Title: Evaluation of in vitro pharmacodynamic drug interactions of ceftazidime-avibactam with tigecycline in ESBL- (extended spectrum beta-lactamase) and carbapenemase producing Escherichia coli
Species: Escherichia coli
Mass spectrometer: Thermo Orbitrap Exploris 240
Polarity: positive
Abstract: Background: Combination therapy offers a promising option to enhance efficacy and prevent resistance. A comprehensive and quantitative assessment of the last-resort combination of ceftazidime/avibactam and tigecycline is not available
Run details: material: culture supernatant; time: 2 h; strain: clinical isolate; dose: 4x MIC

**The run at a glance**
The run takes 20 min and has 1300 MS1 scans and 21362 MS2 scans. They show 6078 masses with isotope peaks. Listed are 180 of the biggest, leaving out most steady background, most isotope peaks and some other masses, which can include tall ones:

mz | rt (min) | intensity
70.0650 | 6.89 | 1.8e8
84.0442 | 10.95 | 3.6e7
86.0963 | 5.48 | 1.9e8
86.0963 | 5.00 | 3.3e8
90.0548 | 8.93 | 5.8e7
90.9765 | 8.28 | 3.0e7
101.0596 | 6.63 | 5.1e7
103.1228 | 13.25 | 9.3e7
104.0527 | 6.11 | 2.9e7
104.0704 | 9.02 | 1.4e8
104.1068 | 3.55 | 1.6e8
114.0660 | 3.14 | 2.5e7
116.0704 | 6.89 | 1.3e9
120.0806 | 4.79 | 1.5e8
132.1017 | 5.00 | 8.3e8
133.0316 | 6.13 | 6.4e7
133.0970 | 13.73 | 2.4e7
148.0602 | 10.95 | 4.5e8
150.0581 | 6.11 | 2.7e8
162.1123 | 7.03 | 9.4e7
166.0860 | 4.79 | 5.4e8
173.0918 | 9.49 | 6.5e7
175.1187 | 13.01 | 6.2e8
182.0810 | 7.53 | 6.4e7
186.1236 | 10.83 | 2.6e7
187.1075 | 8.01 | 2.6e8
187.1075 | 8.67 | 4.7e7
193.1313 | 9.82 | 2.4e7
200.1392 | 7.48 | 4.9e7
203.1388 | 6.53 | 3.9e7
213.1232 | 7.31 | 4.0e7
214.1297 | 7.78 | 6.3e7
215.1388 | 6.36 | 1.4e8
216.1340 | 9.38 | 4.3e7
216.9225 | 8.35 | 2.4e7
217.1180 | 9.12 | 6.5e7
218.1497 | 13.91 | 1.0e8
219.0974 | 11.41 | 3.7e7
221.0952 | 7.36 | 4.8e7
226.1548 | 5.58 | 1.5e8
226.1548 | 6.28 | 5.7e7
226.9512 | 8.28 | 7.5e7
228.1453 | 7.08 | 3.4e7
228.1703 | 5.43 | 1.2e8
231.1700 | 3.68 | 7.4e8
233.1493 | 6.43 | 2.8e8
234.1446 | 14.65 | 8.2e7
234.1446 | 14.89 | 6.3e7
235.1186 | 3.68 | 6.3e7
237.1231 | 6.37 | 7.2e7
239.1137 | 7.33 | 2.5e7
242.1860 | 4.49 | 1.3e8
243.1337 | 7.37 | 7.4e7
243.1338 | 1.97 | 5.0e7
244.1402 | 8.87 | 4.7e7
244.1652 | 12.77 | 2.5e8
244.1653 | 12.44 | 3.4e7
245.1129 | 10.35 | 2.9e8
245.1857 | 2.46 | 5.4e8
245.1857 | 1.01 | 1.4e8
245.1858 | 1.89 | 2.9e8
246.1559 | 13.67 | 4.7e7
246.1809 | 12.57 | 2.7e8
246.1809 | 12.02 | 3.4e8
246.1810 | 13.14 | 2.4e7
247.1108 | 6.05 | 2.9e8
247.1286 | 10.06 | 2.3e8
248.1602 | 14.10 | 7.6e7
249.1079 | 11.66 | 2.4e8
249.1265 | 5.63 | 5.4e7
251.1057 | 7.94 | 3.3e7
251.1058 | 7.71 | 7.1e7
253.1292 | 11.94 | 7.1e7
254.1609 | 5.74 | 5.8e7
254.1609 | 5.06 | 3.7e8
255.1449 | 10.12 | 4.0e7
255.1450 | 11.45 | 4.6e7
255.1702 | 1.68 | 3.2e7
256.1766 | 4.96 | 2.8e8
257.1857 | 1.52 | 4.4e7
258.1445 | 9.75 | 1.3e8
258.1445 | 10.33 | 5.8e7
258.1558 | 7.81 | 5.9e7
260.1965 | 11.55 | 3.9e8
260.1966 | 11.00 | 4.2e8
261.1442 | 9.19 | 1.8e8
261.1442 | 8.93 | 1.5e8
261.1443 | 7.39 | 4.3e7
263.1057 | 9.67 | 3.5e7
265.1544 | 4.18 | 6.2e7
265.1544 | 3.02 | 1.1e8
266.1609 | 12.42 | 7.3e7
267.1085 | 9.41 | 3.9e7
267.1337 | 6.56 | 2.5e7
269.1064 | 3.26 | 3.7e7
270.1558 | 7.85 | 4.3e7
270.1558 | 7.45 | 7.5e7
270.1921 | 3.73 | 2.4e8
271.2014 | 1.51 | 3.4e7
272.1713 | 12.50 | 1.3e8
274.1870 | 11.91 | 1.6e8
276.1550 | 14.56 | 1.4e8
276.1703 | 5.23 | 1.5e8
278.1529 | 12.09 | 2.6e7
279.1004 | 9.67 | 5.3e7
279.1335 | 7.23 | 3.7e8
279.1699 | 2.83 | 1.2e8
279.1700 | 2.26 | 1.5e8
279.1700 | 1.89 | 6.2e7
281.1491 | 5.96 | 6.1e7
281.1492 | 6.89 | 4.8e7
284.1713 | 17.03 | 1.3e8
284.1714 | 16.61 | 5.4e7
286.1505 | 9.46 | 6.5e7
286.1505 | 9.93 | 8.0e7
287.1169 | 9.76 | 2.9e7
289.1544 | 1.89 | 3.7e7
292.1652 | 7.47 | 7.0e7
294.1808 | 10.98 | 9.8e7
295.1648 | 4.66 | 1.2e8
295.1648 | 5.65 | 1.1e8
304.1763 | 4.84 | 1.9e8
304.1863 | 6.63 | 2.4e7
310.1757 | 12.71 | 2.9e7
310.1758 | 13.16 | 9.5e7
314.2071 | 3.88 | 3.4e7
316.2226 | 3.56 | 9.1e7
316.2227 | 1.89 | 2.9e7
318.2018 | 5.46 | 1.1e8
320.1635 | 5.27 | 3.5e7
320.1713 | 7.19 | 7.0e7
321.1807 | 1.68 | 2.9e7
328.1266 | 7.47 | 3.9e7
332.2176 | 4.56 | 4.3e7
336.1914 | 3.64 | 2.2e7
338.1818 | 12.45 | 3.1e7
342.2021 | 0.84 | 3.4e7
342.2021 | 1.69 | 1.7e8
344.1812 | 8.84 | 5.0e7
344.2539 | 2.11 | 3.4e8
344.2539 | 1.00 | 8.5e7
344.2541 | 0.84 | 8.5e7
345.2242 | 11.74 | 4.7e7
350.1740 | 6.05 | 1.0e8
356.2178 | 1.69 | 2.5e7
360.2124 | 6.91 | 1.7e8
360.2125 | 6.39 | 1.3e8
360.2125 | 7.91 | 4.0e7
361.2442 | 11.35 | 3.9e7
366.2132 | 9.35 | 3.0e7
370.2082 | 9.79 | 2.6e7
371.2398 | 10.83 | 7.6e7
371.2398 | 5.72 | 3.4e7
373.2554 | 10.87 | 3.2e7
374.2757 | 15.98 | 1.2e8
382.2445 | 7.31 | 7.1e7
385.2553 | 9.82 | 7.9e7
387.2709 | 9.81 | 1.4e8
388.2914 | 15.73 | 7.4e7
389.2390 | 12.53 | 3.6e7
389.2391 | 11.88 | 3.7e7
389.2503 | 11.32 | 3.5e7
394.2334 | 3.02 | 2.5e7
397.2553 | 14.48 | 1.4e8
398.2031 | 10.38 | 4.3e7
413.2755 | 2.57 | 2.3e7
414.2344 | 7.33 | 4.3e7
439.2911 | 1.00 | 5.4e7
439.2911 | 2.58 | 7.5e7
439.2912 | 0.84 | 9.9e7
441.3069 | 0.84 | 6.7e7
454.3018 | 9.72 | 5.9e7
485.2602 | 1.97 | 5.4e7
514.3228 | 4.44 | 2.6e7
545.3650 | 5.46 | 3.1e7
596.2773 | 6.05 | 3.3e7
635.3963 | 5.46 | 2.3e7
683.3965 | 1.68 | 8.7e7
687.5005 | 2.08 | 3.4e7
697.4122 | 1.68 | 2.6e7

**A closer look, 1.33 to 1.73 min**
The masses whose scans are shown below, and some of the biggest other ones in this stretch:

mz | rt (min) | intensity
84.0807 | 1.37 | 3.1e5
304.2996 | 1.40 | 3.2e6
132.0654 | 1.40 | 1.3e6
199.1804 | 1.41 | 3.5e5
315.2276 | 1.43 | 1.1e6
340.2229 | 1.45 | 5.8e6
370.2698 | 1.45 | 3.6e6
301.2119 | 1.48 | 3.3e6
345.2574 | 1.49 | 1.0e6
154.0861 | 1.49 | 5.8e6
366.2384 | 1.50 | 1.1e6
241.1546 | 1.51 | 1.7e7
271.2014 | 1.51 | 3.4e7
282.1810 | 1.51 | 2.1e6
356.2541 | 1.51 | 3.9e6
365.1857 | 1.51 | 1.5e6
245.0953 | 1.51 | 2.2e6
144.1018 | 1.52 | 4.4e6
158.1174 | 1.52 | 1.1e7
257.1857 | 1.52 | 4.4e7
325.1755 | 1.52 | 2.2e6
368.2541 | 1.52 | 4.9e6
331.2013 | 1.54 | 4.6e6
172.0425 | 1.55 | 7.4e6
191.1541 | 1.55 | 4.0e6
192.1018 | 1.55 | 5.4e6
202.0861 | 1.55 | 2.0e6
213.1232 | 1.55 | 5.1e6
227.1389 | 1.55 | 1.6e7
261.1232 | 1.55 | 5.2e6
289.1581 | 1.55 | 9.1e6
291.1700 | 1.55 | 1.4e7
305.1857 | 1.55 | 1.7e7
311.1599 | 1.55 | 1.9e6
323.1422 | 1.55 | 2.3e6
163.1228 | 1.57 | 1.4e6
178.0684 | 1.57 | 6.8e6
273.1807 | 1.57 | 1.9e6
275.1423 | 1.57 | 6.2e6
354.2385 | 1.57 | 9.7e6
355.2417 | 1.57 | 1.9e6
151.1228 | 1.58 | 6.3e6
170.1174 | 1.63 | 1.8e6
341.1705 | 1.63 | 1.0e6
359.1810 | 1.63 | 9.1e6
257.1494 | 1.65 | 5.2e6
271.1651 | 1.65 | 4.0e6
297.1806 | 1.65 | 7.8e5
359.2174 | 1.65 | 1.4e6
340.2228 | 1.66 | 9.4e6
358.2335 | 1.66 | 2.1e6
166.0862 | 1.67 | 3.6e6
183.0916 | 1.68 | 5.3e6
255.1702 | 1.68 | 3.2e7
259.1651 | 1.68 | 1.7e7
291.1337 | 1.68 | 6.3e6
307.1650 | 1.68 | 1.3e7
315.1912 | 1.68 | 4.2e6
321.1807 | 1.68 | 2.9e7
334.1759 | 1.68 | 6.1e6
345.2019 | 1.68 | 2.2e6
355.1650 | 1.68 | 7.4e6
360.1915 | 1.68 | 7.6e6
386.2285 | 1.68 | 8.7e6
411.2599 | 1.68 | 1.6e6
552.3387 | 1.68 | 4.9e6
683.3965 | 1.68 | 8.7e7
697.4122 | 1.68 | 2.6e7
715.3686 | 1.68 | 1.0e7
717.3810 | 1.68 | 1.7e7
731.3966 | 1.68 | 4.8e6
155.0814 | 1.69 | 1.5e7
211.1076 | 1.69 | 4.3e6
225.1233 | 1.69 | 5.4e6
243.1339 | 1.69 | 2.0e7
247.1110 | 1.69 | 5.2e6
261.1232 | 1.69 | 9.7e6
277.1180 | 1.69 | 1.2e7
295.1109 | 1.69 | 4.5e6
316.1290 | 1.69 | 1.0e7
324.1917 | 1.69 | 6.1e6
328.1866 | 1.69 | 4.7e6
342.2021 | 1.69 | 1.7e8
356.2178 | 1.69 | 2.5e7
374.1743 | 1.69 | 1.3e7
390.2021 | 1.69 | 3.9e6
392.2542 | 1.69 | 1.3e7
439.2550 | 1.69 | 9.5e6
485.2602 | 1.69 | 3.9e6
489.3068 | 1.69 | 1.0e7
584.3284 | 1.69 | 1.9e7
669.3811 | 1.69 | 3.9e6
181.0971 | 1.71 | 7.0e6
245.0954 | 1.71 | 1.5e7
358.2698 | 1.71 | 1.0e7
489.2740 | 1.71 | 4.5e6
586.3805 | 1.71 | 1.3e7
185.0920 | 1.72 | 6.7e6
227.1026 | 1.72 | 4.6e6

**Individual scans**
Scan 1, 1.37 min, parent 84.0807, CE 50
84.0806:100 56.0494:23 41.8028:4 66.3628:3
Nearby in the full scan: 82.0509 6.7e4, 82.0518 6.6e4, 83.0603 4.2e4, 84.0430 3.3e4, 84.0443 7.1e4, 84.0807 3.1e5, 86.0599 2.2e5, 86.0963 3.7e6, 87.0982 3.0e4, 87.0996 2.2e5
Likely formula C5H9N ([M+H]+, ion C5H10N+). A better scan would help confirm this.
Peaks: m/z 56.0494 C3H6N+ (C2H4 lost) | m/z 84.0806 C5H10N+ precursor
Chance of each structure: Pentanenitrile, CCCCC#N as [M+H]+ 0.17 | Prolinol, OCC1CCCN1 as [M+H-H2O]+ 0.03 | not listed 0.80

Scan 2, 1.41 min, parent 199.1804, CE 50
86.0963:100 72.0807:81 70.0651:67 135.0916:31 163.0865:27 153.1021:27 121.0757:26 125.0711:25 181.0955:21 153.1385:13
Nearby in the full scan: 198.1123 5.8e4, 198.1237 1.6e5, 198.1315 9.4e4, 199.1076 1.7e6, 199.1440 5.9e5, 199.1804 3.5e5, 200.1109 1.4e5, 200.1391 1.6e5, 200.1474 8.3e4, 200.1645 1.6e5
Likely formula C11H22N2O ([M+H]+, ion C11H23N2O+). The spectrum may be mixed.
Peaks: m/z 70.0651 C4H8N+ (C7H15NO lost) | m/z 72.0807 C4H10N+ (C7H13NO lost) | m/z 86.0963 C5H12N+ (C6H11NO lost) | m/z 153.1385 C9H17N2+ (C2H6O lost)

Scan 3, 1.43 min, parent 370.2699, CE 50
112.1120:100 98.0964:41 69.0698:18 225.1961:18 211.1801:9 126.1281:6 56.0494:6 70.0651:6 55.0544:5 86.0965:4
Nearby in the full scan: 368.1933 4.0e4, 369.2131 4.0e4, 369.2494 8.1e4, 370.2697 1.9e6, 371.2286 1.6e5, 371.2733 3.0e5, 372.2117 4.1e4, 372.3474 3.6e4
Likely formula C19H35N3O4 ([M+H]+, ion C19H36N3O4+).
Peaks: m/z 55.0544 C4H7+ | m/z 56.0494 C3H6N+ | m/z 69.0698 C5H9+ | m/z 70.0651 C4H8N+ | m/z 86.0965 C5H12N+ | m/z 98.0964 C6H12N+ | m/z 112.1120 C7H14N+ | m/z 126.1281 C8H16N+ | m/z 211.1801 C12H23N2O+ (C7H13NO3 lost) | m/z 225.1961 C13H25N2O+ (C6H11NO3 lost)

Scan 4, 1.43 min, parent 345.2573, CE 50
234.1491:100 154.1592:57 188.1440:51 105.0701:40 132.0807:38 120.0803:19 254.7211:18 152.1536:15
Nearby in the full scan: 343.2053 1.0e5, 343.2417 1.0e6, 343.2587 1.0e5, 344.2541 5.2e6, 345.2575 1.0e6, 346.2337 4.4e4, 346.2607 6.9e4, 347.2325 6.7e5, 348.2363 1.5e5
Tentatively Leu-Ile-Val, CCC(C)C(NC(=O)C(N)CC(C)C)C(=O)NC(C(=O)O)C(C)C or a related isomer (C17H33N3O4, [M+H]+). What was isolated is the M+1 isotope of that ion.

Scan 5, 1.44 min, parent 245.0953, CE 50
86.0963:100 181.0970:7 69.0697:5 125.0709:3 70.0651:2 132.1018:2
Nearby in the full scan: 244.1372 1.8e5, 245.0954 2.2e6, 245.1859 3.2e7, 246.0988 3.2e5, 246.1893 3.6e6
Likely formula C10H16N2O3S ([M+H]+, ion C10H17N2O3S+). Class: Carboxylic acids and derivatives. The spectrum may be mixed.
Peaks: m/z 69.0697 C5H9+ (C5H8N2O3S lost) | m/z 86.0963 C5H12N+ (C5H5NO3S lost) | m/z 181.0970 C9H13N2O2+ (CH4OS lost)
Chance of each structure for C10H16N2O3S [M+H]+: Cyclo(L-Pro-OMet), C[S+]([O-])CCC1NC(=O)C2CCCN2C1=O 0.15 | not listed 0.85

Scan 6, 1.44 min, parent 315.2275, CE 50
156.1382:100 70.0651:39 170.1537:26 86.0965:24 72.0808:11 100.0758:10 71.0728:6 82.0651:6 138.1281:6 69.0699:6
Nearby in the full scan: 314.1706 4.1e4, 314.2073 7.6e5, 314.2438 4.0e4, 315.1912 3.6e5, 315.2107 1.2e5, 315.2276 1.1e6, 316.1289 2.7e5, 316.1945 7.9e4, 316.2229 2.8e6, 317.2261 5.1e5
Likely formula C16H30N2O4 ([M+H]+, ion C16H31N2O4+). Class: Carboxylic acids and derivatives.
Peaks: m/z 69.0699 C5H9+ | m/z 70.0651 C4H8N+ | m/z 72.0808 C4H10N+ | m/z 82.0651 C5H8N+ | m/z 86.0965 C5H12N+ | m/z 100.0758 C5H10NO+ | m/z 138.1281 C9H16N+ (C7H15NO4 lost) | m/z 156.1382 C9H18NO+ (C7H13NO3 lost) | m/z 170.1537 C10H20NO+ (C6H11NO3 lost)

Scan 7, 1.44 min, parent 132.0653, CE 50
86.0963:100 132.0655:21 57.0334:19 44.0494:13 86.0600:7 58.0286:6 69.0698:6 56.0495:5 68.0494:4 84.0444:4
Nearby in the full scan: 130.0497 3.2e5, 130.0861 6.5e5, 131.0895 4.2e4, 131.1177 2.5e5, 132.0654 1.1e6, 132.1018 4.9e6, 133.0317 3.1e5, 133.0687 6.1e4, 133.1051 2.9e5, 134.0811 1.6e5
Composition C5H10NO3+; not identified further. Much of the strong signal is not assigned to this ion. The spectrum may be mixed.

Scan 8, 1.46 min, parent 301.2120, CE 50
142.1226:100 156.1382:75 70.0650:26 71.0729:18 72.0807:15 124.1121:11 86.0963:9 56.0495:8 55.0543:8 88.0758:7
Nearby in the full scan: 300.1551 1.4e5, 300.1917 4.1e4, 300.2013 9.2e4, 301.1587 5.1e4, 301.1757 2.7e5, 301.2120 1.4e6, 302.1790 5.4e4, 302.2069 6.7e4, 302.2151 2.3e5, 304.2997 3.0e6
Likely formula C15H28N2O4 ([M+H]+, ion C15H29N2O4+). Class: Carboxylic acids and derivatives.
Peaks: m/z 55.0543 C4H7+ | m/z 56.0495 C3H6N+ | m/z 70.0650 C4H8N+ | m/z 72.0807 C4H10N+ | m/z 86.0963 C5H12N+ | m/z 88.0758 C4H10NO+ | m/z 124.1121 C8H14N+ (C7H15NO4 lost) | m/z 142.1226 C8H16NO+ (C7H13NO3 lost) | m/z 156.1382 C9H18NO+ (C6H11NO3 lost)

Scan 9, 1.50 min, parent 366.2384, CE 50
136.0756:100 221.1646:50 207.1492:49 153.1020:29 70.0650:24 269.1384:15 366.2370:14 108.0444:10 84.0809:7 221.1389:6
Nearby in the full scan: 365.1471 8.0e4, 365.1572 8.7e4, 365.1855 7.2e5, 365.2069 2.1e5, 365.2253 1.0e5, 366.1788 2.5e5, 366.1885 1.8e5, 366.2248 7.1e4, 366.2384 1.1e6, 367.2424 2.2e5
Composition C19H32N3O4+; not identified further. This ion alone may not settle the call.
Peaks: m/z 70.0650 C4H8N+ | m/z 84.0809 C5H10N+ | m/z 108.0444 C6H6NO+ | m/z 136.0756 C8H10NO+ | m/z 153.1020 C8H13N2O+ | m/z 207.1492 C12H19N2O+ (C7H13NO3 lost) | m/z 221.1646 C13H21N2O+ (C6H11NO3 lost) | m/z 366.2370 C19H32N3O4+ precursor

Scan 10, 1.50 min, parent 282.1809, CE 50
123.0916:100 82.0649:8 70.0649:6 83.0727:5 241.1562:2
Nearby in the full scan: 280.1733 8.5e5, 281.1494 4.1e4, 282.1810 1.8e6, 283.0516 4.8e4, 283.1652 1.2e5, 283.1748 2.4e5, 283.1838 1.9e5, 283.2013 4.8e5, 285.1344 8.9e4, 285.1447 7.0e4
Likely formula C14H23N3O3 ([M+H]+, ion C14H24N3O3+). Class: Carboxylic acids and derivatives.
Peaks: m/z 70.0649 C4H8N+ | m/z 82.0649 C5H8N+ | m/z 123.0916 C7H11N2+ (C7H13NO3 lost)

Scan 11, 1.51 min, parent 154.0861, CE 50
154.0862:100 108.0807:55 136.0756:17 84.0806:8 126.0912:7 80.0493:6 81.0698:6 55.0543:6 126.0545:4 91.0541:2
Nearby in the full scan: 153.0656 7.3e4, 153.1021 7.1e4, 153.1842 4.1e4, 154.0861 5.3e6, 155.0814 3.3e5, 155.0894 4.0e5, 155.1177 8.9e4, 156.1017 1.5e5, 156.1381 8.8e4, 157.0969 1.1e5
Composition C8H12NO2+; not identified further.
Peaks: m/z 55.0543 C4H7+ (C4H5NO2 lost) | m/z 80.0493 C5H6N+ (C3H6O2 lost) | m/z 81.0698 C6H9+ (C2H3NO2 lost) | m/z 84.0806 C5H10N+ (C3H2O2 lost) | m/z 91.0541 C7H7+ (CH5NO2 lost) | m/z 108.0807 C7H10N+ (CH2O2 lost) | m/z 126.0545 C6H8NO2+ (C2H4 lost) | m/z 126.0912 C7H12NO+ (CO lost) | m/z 136.0756 C8H10NO+ (H2O lost) | m/z 154.0862 C8H12NO2+ precursor
Chance of each structure for C8H11NO2 [M+H]+: 3-pyrrolidin-1-yl-2H-furan-5-one, O=C1C=C(N2CCCC2)CO1 0.12 | not listed 0.88

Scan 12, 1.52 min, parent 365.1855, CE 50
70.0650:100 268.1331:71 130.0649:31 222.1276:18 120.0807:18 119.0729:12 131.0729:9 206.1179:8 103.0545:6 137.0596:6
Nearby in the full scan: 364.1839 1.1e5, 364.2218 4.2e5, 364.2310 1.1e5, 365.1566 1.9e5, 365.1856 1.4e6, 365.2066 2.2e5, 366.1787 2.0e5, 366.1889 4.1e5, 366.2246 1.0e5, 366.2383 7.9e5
Likely formula C22H24N2O3 ([M+H]+, ion C22H25N2O3+). Class: Carboxylic acids and derivatives.
Peaks: m/z 70.0650 C4H8N+ | m/z 103.0545 C8H7+ | m/z 119.0729 C8H9N+• | m/z 120.0807 C8H10N+ | m/z 130.0649 C9H8N+ | m/z 137.0596 C8H9O2+ | m/z 206.1179 C12H16NO2+ (C10H9NO lost) | m/z 222.1276 C16H16N+ (C6H9NO3 lost) | m/z 268.1331 C17H18NO2+ (C5H7NO lost)

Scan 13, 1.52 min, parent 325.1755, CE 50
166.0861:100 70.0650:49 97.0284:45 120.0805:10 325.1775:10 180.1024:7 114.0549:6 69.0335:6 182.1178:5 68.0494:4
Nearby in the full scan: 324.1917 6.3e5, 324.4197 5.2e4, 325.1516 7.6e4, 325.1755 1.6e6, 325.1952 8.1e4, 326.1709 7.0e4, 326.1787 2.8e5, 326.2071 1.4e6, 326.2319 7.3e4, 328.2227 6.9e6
Likely formula C16H24N2O5 ([M+H]+, ion C16H25N2O5+).
Peaks: m/z 69.0335 C4H5O+ | m/z 70.0650 C4H8N+ | m/z 97.0284 C5H5O2+ | m/z 114.0549 C5H8NO2+ | m/z 120.0805 C8H10N+ | m/z 166.0861 C9H12NO2+ (C7H13NO3 lost) | m/z 180.1024 C10H14NO2+ (C6H11NO3 lost) | m/z 182.1178 C10H16NO2+ (C6H9NO3 lost) | m/z 325.1775 C16H25N2O5+ precursor

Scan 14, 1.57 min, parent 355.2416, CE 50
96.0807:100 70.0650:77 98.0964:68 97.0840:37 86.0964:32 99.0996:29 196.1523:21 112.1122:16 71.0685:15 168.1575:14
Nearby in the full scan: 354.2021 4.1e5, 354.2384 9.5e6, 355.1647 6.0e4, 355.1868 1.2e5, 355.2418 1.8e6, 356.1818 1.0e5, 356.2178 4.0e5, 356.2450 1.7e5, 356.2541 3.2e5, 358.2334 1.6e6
Likely formula C18H31N3O4 ([M+H]+, ion C18H32N3O4+). What was isolated is the M+1 isotope of that ion.

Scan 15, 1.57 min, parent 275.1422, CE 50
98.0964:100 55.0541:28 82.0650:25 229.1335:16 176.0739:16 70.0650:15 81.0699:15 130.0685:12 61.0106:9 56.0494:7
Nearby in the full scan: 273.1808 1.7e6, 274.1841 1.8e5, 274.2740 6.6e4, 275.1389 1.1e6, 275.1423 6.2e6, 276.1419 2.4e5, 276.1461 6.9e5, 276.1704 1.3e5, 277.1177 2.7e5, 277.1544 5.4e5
Likely formula C12H22N2O3S ([M+H]+, ion C12H23N2O3S+). Class: Carboxylic acids and derivatives.
Peaks: m/z 55.0541 C4H7+ | m/z 56.0494 C3H6N+ | m/z 61.0106 C2H5S+ | m/z 70.0650 C4H8N+ | m/z 81.0699 C6H9+ (C6H14N2O3S lost) | m/z 82.0650 C5H8N+ (C7H15NO3S lost) | m/z 98.0964 C6H12N+ (C6H11NO3S lost) | m/z 130.0685 C6H12NS+ (C6H11NO3 lost) | m/z 176.0739 C7H14NO2S+ (C5H9NO lost)

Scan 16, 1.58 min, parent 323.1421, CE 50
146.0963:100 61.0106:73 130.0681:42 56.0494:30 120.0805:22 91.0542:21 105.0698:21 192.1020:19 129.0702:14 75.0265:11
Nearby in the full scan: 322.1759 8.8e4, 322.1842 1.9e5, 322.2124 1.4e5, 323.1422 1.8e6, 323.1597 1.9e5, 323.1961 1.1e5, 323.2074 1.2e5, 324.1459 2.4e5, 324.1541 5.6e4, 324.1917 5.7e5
Likely formula C16H22N2O3S ([M+H]+, ion C16H23N2O3S+). Class: Carboxylic acids and derivatives.
Peaks: m/z 56.0494 C3H6N+ | m/z 61.0106 C2H5S+ | m/z 75.0265 C3H7S+ | m/z 91.0542 C7H7+ | m/z 105.0698 C8H9+ | m/z 120.0805 C8H10N+ | m/z 129.0702 C10H9+ (C6H14N2O3S lost) | m/z 130.0681 C6H12NS+ (C10H11NO3 lost) | m/z 146.0963 C10H12N+ (C6H11NO3S lost) | m/z 192.1020 C11H14NO2+ (C5H9NOS lost)

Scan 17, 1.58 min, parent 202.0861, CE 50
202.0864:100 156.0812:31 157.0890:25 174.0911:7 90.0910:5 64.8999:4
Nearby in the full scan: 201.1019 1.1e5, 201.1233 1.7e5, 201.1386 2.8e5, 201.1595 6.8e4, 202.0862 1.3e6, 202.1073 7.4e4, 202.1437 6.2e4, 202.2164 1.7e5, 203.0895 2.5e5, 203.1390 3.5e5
Likely formula C12H11NO2 ([M+H]+, ion C12H12NO2+).
Peaks: m/z 156.0812 C11H10N+ (CH2O2 lost) | m/z 157.0890 C11H11N+• | m/z 174.0911 C11H12NO+ (CO lost) | m/z 202.0864 C12H12NO2+ precursor
Chance of each structure for C12H11NO2 [M+H]+: 2-quinolin-6-ylpropanoic acid, CC(C(=O)O)c1ccc2ncccc2c1 0.15 | not listed 0.85

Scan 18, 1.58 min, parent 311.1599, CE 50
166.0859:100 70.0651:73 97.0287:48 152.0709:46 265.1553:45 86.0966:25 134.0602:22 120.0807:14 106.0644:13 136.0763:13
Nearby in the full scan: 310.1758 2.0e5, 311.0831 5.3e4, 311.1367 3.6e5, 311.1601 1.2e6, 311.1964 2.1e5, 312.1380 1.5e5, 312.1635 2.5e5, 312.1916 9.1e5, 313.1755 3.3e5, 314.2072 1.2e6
Likely formula C15H22N2O5 ([M+H]+, ion C15H23N2O5+). Class: Carboxylic acids and derivatives.
Peaks: m/z 70.0651 C4H8N+ | m/z 86.0966 C5H12N+ | m/z 97.0287 C5H5O2+ | m/z 106.0644 C7H8N+ | m/z 120.0807 C8H10N+ (C7H13NO5 lost) | m/z 134.0602 C8H8NO+ (C7H15NO4 lost) | m/z 136.0763 C8H10NO+ (C7H13NO4 lost) | m/z 152.0709 C8H10NO2+ (C7H13NO3 lost) | m/z 166.0859 C9H12NO2+ (C6H11NO3 lost) | m/z 265.1553 C14H21N2O3+ (CH2O2 lost)

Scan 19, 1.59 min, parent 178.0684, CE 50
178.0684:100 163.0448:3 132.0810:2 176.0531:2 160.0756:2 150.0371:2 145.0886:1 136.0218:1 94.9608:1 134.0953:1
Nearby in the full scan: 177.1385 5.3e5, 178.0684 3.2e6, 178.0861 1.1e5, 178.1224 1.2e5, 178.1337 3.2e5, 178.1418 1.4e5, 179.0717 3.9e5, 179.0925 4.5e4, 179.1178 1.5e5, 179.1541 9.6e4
Composition C10H12NS+; not identified further.
Peaks: m/z 132.0810 C9H10N+ (CH2S lost) | m/z 136.0218 C7H6NS+ (C3H6 lost) | m/z 145.0886 C10H11N+• | m/z 150.0371 C8H8NS+ (C2H4 lost) | m/z 163.0448 C9H9NS+• | m/z 178.0684 C10H12NS+ precursor

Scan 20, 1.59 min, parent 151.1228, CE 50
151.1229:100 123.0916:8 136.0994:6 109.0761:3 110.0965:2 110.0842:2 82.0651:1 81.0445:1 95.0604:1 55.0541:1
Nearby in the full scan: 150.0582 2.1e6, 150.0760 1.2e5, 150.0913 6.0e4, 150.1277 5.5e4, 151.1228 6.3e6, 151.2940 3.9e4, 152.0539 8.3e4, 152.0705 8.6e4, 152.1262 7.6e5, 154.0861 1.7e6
Composition C9H15N2+; not identified further.
Peaks: m/z 55.0541 C4H7+ (C5H8N2 lost) | m/z 81.0445 C4H5N2+ (C5H10 lost) | m/z 82.0651 C5H8N+ (C4H7N lost) | m/z 95.0604 C5H7N2+ (C4H8 lost) | m/z 109.0761 C6H9N2+ (C3H6 lost) | m/z 110.0965 C7H12N+ (C2H3N lost) | m/z 123.0916 C7H11N2+ (C2H4 lost) | m/z 136.0994 C8H12N2+• | m/z 151.1229 C9H15N2+ precursor

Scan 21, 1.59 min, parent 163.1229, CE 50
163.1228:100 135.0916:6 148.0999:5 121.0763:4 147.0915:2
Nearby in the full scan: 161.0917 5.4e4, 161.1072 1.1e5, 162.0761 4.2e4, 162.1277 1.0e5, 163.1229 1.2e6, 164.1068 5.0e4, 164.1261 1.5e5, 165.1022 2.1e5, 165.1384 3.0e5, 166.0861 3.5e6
Composition C10H15N2+; not identified further.
Peaks: m/z 121.0763 C7H9N2+ (C3H6 lost) | m/z 135.0916 C8H11N2+ (C2H4 lost) | m/z 147.0915 C9H11N2+ (CH4 lost) | m/z 148.0999 C9H12N2+• | m/z 163.1228 C10H15N2+ precursor

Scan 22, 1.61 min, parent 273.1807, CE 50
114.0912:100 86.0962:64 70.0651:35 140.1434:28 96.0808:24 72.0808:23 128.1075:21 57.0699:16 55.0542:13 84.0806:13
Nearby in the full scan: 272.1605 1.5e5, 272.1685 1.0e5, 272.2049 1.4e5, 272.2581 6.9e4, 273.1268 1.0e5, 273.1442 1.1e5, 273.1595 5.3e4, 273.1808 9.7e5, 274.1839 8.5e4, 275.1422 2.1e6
Likely formula C13H24N2O4 ([M+H]+, ion C13H25N2O4+). Class: Carboxylic acids and derivatives.
Peaks: m/z 55.0542 C4H7+ | m/z 57.0699 C4H9+ | m/z 70.0651 C4H8N+ | m/z 72.0808 C4H10N+ | m/z 84.0806 C5H10N+ (C8H15NO4 lost) | m/z 86.0962 C5H12N+ (C8H13NO4 lost) | m/z 96.0808 C6H10N+ (C7H15NO4 lost) | m/z 114.0912 C6H12NO+ (C7H13NO3 lost) | m/z 128.1075 C7H14NO+ (C6H11NO3 lost) | m/z 140.1434 C9H18N+ (C4H7NO4 lost)

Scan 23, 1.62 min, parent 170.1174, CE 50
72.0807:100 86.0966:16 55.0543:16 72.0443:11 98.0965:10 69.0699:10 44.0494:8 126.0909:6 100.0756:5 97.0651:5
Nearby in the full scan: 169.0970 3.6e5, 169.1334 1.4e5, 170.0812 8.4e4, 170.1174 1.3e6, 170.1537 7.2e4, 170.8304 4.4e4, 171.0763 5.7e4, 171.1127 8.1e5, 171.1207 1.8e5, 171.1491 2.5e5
Composition C9H16NO2+; not identified further.
Peaks: m/z 44.0494 C2H6N+ (C7H10O2 lost) | m/z 55.0543 C4H7+ (C5H9NO2 lost) | m/z 69.0699 C5H9+ (C4H7NO2 lost) | m/z 72.0443 C3H6NO+ (C6H10O lost) | m/z 72.0807 C4H10N+ (C5H6O2 lost) | m/z 86.0966 C5H12N+ (C4H4O2 lost) | m/z 97.0651 C6H9O+ (C3H7NO lost) | m/z 98.0965 C6H12N+ (C3H4O2 lost) | m/z 100.0756 C5H10NO+ (C4H6O lost) | m/z 126.0909 C7H12NO+ (C2H4O lost)

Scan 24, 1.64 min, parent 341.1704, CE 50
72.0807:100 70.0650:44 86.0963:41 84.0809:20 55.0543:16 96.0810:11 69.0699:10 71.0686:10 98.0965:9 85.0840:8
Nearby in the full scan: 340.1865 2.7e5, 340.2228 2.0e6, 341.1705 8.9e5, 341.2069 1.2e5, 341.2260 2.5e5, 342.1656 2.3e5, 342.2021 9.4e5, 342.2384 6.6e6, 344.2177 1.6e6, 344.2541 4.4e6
Tentative composition C16H25N2O6+.
Peaks: m/z 55.0543 C4H7+ | m/z 69.0699 C5H9+ | m/z 70.0650 C4H8N+ | m/z 72.0807 C4H10N+ | m/z 84.0809 C5H10N+ | m/z 86.0963 C5H12N+ | m/z 96.0810 C6H10N+ | m/z 98.0965 C6H12N+

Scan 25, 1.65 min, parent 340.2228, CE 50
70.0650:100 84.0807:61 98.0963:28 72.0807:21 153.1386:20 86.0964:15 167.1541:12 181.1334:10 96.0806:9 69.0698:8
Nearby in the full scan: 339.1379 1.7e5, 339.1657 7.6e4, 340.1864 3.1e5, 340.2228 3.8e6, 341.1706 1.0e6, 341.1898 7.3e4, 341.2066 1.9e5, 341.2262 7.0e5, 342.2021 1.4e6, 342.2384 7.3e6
Likely formula C17H29N3O4 ([M+H]+, ion C17H30N3O4+).
Peaks: m/z 69.0698 C5H9+ | m/z 70.0650 C4H8N+ | m/z 72.0807 C4H10N+ | m/z 84.0807 C5H10N+ | m/z 86.0964 C5H12N+ | m/z 96.0806 C6H10N+ | m/z 98.0963 C6H12N+ | m/z 153.1386 C9H17N2+ (C8H13NO4 lost) | m/z 167.1541 C10H19N2+ (C7H11NO4 lost) | m/z 181.1334 C10H17N2O+ (C7H13NO3 lost)

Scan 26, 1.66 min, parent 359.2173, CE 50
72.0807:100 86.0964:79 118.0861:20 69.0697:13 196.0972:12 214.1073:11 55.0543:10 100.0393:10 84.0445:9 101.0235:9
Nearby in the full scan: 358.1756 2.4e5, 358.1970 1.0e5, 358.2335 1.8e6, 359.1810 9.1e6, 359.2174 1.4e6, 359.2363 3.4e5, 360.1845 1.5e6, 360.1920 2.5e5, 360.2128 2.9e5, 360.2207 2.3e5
Likely formula C17H30N2O6 ([M+H]+, ion C17H31N2O6+). Class: Carboxylic acids and derivatives.
Peaks: m/z 55.0543 C4H7+ | m/z 69.0697 C5H9+ | m/z 72.0807 C4H10N+ | m/z 84.0445 C4H6NO+ | m/z 86.0964 C5H12N+ | m/z 100.0393 C4H6NO2+ | m/z 101.0235 C4H5O3+ | m/z 118.0861 C5H12NO2+ | m/z 196.0972 C10H14NO3+ (C7H17NO3 lost) | m/z 214.1073 C10H16NO4+ (C7H15NO2 lost)

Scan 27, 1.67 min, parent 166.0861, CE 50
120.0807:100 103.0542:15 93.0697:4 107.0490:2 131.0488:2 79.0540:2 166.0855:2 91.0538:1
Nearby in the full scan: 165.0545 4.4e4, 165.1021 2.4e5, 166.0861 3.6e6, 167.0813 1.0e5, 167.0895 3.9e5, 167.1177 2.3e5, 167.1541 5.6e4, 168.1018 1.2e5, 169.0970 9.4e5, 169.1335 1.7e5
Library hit: Phenylalanine; C9H11NO2; [M+H]+; NC(Cc1ccccc1)C(=O)O. Class: Organic acids and derivatives > Carboxylic acids and derivatives.
Peaks: m/z 79.0540 C6H7+ (C3H5NO2 lost) | m/z 91.0538 C7H7+ (C2H5NO2 lost) | m/z 93.0697 C7H9+ (C2H3NO2 lost) | m/z 103.0542 C8H7+ (CH5NO2 lost) | m/z 107.0490 C7H7O+ (C2H5NO lost) | m/z 120.0807 C8H10N+ (CH2O2 lost) | m/z 131.0488 C9H7O+ (H2O + NH3 lost) | m/z 166.0855 C9H12NO2+ precursor

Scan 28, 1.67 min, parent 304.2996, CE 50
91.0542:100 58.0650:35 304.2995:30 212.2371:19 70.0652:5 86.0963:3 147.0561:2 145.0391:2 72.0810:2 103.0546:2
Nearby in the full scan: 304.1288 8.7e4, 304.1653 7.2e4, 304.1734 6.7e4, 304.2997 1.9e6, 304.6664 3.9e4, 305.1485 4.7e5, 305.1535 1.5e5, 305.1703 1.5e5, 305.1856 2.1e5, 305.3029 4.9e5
Composition C21H38N+; not identified further. Class: Benzene and substituted derivatives.
Peaks: m/z 58.0650 C3H8N+ | m/z 70.0652 C4H8N+ | m/z 91.0542 C7H7+ | m/z 212.2371 C14H30N+ (C7H8 lost) | m/z 304.2995 C21H38N+ precursor

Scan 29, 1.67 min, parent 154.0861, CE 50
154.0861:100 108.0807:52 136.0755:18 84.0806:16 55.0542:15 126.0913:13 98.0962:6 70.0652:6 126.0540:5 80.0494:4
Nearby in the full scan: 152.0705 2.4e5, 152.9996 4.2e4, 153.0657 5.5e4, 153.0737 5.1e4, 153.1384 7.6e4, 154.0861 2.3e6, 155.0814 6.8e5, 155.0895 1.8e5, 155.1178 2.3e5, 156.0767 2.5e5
Composition C8H12NO2+; not identified further.
Peaks: m/z 55.0542 C4H7+ (C4H5NO2 lost) | m/z 70.0652 C4H8N+ (C4H4O2 lost) | m/z 80.0494 C5H6N+ (C3H6O2 lost) | m/z 84.0806 C5H10N+ (C3H2O2 lost) | m/z 98.0962 C6H12N+ (C2O2 lost) | m/z 108.0807 C7H10N+ (CH2O2 lost) | m/z 126.0540 C6H8NO2+ (C2H4 lost) | m/z 126.0913 C7H12NO+ (CO lost) | m/z 136.0755 C8H10NO+ (H2O lost) | m/z 154.0861 C8H12NO2+ precursor
Chance of each structure for C8H11NO2 [M+H]+: 3-pyrrolidin-1-yl-2H-furan-5-one, O=C1C=C(N2CCCC2)CO1 0.13 | not listed 0.87

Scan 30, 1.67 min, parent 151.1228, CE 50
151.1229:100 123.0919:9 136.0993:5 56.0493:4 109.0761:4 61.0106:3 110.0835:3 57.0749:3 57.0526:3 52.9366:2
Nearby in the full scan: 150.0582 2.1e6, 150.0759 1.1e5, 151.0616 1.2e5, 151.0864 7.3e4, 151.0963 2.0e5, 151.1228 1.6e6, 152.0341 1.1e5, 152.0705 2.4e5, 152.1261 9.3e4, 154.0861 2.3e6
Composition C9H15N2+; not identified further.
Peaks: m/z 56.0493 C3H6N+ (C6H9N lost) | m/z 109.0761 C6H9N2+ (C3H6 lost) | m/z 123.0919 C7H11N2+ (C2H4 lost) | m/z 136.0993 C8H12N2+• | m/z 151.1229 C9H15N2+ precursor
Chance of each structure for C9H14N2 [M+H]+: Diethylmethyl pyrazine, CCc1ncc(C)nc1CC 0.20 | 2-ethyl-3,5,6-trimethylpyrazine, CCc1nc(C)c(C)nc1C 0.03 | not listed 0.77

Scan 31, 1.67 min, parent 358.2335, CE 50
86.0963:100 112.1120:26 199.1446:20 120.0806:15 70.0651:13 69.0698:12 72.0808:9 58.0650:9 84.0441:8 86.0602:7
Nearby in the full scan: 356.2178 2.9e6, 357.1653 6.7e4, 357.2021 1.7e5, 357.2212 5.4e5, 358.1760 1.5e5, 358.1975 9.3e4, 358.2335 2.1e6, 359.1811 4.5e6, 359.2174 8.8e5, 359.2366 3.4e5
Likely formula C17H31N3O5 ([M+H]+, ion C17H32N3O5+).
Peaks: m/z 58.0650 C3H8N+ | m/z 69.0698 C5H9+ | m/z 70.0651 C4H8N+ | m/z 72.0808 C4H10N+ | m/z 84.0441 C4H6NO+ | m/z 86.0602 C4H8NO+ | m/z 86.0963 C5H12N+ | m/z 112.1120 C7H14N+ | m/z 120.0806 C8H10N+ | m/z 199.1446 C10H19N2O2+ (C7H13NO3 lost)

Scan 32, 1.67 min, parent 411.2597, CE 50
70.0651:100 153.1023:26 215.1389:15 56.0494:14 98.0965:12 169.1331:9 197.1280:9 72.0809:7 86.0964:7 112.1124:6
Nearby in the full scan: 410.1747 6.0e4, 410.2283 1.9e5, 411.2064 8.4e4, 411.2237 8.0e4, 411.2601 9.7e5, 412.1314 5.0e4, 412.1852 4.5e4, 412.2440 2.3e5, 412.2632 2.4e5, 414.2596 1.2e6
Likely formula C20H34N4O5 ([M+H]+, ion C20H35N4O5+).
Peaks: m/z 56.0494 C3H6N+ | m/z 70.0651 C4H8N+ | m/z 72.0809 C4H10N+ | m/z 86.0964 C5H12N+ | m/z 98.0965 C6H12N+ | m/z 112.1124 C7H14N+ | m/z 153.1023 C8H13N2O+ | m/z 169.1331 C9H17N2O+ | m/z 197.1280 C10H17N2O2+ | m/z 215.1389 C10H19N2O3+ (C10H16N2O2 lost)

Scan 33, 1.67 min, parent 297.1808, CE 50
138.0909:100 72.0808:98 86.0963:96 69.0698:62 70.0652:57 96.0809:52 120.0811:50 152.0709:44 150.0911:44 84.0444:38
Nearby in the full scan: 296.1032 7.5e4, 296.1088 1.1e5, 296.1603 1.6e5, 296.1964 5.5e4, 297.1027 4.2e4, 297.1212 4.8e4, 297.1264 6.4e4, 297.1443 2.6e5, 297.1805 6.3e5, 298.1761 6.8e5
Tentative composition C15H25N2O4+.
Peaks: m/z 69.0698 C5H9+ | m/z 70.0652 C4H8N+ | m/z 72.0808 C4H10N+ | m/z 84.0444 C4H6NO+ | m/z 86.0963 C5H12N+ | m/z 96.0809 C6H10N+ | m/z 120.0811 C8H10N+ (C7H15NO4 lost) | m/z 138.0909 C8H12NO+ (C7H13NO3 lost) | m/z 150.0911 C9H12NO+ (C6H13NO3 lost) | m/z 152.0709 C8H10NO2+ (C7H15NO2 lost)

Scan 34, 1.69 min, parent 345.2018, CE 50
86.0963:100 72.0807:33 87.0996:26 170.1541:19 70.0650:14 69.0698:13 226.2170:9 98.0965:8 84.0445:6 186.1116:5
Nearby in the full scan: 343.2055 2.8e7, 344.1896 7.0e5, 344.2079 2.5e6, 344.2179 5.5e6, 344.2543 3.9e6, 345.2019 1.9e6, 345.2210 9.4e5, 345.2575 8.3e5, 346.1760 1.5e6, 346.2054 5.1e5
Likely formula C16H28N2O6 ([M+H]+, ion C16H29N2O6+). Class: Carboxylic acids and derivatives.
Peaks: m/z 69.0698 C5H9+ | m/z 70.0650 C4H8N+ | m/z 72.0807 C4H10N+ | m/z 84.0445 C4H6NO+ | m/z 86.0963 C5H12N+ | m/z 98.0965 C6H12N+ | m/z 170.1541 C10H20NO+ (C6H9NO5 lost) | m/z 186.1116 C9H16NO3+ (C7H13NO3 lost) | m/z 226.2170 C14H28NO+ (C2HNO5 lost)

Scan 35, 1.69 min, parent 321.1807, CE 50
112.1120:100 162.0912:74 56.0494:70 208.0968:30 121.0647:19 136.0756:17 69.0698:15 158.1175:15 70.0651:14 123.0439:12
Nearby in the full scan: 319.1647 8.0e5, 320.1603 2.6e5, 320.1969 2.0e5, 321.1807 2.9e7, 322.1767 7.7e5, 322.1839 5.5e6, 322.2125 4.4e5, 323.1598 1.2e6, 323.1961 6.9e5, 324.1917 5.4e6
Likely formula C17H24N2O4 ([M+H]+, ion C17H25N2O4+). Class: Carboxylic acids and derivatives.
Peaks: m/z 56.0494 C3H6N+ | m/z 69.0698 C5H9+ | m/z 70.0651 C4H8N+ | m/z 112.1120 C7H14N+ | m/z 121.0647 C8H9O+ | m/z 123.0439 C7H7O2+ (C10H18N2O2 lost) | m/z 136.0756 C8H10NO+ (C9H15NO3 lost) | m/z 158.1175 C8H16NO2+ (C9H9NO2 lost) | m/z 162.0912 C10H12NO+ (C7H13NO3 lost) | m/z 208.0968 C11H14NO3+ (C6H11NO lost)

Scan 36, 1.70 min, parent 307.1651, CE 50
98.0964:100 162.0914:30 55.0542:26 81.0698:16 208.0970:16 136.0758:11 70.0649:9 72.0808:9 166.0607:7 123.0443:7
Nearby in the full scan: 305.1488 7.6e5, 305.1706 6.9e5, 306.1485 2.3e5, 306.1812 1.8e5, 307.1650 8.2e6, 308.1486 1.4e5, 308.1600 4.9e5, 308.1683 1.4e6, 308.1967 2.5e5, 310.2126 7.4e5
Likely formula C16H22N2O4 ([M+H]+, ion C16H23N2O4+). Class: Carboxylic acids and derivatives.
Peaks: m/z 55.0542 C4H7+ | m/z 70.0649 C4H8N+ | m/z 72.0808 C4H10N+ | m/z 81.0698 C6H9+ | m/z 98.0964 C6H12N+ | m/z 123.0443 C7H7O2+ (C9H16N2O2 lost) | m/z 136.0758 C8H10NO+ (C8H13NO3 lost) | m/z 162.0914 C10H12NO+ (C6H11NO3 lost) | m/z 208.0970 C11H14NO3+ (C5H9NO lost)

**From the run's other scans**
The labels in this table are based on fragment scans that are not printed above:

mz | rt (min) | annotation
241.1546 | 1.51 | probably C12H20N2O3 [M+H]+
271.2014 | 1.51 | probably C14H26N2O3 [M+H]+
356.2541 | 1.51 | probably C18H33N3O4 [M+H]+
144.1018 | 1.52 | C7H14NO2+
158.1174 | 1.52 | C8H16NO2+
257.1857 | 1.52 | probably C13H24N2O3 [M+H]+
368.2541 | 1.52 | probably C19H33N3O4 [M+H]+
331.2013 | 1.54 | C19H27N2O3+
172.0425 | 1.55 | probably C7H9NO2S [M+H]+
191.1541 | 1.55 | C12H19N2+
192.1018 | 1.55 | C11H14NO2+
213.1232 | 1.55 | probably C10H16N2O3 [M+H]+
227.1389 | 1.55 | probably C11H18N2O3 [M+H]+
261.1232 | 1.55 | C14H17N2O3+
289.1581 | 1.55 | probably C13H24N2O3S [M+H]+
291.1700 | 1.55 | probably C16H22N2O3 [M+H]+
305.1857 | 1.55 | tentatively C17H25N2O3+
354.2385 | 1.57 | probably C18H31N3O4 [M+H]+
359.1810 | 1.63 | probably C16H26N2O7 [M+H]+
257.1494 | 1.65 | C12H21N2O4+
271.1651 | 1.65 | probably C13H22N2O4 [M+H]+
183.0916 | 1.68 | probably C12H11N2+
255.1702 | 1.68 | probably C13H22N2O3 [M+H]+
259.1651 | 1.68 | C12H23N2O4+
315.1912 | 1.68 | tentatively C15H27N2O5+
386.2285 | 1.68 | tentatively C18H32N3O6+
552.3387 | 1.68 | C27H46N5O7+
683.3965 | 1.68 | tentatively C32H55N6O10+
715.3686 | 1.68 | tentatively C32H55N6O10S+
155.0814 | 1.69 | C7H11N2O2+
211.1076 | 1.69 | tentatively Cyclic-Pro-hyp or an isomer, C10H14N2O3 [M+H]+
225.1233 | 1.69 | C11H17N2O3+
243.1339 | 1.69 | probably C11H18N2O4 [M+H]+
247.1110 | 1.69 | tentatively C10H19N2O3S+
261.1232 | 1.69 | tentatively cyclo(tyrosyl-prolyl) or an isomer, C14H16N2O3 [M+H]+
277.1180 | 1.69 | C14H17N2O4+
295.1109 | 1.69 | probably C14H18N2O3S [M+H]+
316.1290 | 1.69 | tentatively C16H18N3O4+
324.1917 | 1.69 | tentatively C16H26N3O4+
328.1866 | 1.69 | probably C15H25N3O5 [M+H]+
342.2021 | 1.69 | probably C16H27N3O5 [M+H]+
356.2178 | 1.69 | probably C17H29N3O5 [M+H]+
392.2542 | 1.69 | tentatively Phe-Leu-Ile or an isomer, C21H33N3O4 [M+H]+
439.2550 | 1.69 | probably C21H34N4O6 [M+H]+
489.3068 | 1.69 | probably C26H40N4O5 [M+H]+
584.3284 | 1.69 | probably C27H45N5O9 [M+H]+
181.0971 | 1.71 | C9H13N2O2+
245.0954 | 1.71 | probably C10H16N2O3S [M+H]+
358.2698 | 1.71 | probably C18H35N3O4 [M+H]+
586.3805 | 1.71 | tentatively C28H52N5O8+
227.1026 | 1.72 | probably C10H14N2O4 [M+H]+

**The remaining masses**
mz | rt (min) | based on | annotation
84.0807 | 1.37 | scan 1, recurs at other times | probably C5H9N [M+H]+ (perhaps background, or a peak's tail)
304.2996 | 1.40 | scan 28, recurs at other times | C21H38N+ (perhaps background, or a peak's tail)
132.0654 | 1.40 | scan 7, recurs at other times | probably C5H10NO3+ (the spectrum may be mixed) (perhaps background, or a peak's tail)
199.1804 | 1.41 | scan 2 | probably C11H22N2O [M+H]+ (the spectrum may be mixed)
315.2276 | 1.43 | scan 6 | probably C16H30N2O4 [M+H]+
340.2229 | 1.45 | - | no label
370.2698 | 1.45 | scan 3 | probably C19H35N3O4 [M+H]+
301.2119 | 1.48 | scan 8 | probably C15H28N2O4 [M+H]+
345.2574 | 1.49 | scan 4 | perhaps an isotope peak of C17H34N3O4+
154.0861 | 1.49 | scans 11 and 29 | C8H12NO2+
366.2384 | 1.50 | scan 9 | probably C19H32N3O4+
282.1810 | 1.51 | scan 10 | probably C14H23N3O3 [M+H]+
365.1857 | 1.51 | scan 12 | probably C22H24N2O3 [M+H]+
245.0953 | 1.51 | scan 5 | probably C10H16N2O3S [M+H]+ (the spectrum may be mixed)
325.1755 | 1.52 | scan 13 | probably C16H24N2O5 [M+H]+
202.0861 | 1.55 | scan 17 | probably C12H11NO2 [M+H]+
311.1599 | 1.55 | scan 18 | probably C15H22N2O5 [M+H]+
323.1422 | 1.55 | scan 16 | probably C16H22N2O3S [M+H]+
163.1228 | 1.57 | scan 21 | C10H15N2+
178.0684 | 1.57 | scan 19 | C10H12NS+
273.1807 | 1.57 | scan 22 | probably C13H24N2O4 [M+H]+
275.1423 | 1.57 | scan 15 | probably C12H22N2O3S [M+H]+
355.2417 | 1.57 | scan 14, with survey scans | probably an isotope peak of 354.2385
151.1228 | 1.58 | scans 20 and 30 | C9H15N2+
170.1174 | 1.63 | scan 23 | C9H16NO2+
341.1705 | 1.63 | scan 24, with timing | probably [M+H-H2O]+ of the molecule that gives 359.1810 (C16H26N2O7)
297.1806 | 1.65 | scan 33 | tentatively C15H25N2O4+
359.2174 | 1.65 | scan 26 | probably C17H30N2O6 [M+H]+
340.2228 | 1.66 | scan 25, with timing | probably [M+H-H2O]+ of the molecule that gives 358.2335 (C17H31N3O5)
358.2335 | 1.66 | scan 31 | probably C17H31N3O5 [M+H]+
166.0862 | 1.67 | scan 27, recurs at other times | putatively Phenylalanine, C9H11NO2 [M+H]+ (perhaps background, or a peak's tail)
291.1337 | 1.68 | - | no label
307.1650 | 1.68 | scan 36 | probably C16H22N2O4 [M+H]+
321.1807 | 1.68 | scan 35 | probably C17H24N2O4 [M+H]+
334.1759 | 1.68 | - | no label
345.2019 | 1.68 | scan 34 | probably C16H28N2O6 [M+H]+
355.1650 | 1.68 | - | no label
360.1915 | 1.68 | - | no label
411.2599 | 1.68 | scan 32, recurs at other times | probably C20H34N4O5 [M+H]+ (perhaps background, or a peak's tail)
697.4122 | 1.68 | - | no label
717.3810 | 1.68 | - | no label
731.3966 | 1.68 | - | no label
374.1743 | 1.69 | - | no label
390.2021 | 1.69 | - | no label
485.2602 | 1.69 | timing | probably [2M+H]+ of the molecule that gives 243.1339 (C11H18N2O4)
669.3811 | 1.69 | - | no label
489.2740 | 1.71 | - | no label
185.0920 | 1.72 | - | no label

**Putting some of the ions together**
- At 1.63 min, 2 masses probably come from one molecule, C16H26N2O7: 359.1810 [M+H]+ and 341.1705 [M+H-H2O]+.
- At 1.66 min, 2 masses probably come from one molecule, C17H31N3O5: 358.2335 [M+H]+ and 340.2228 [M+H-H2O]+.
- At 1.69 min, 2 masses probably come from one molecule, C11H18N2O4: 243.1339 [M+H]+ and 485.2602 [2M+H]+.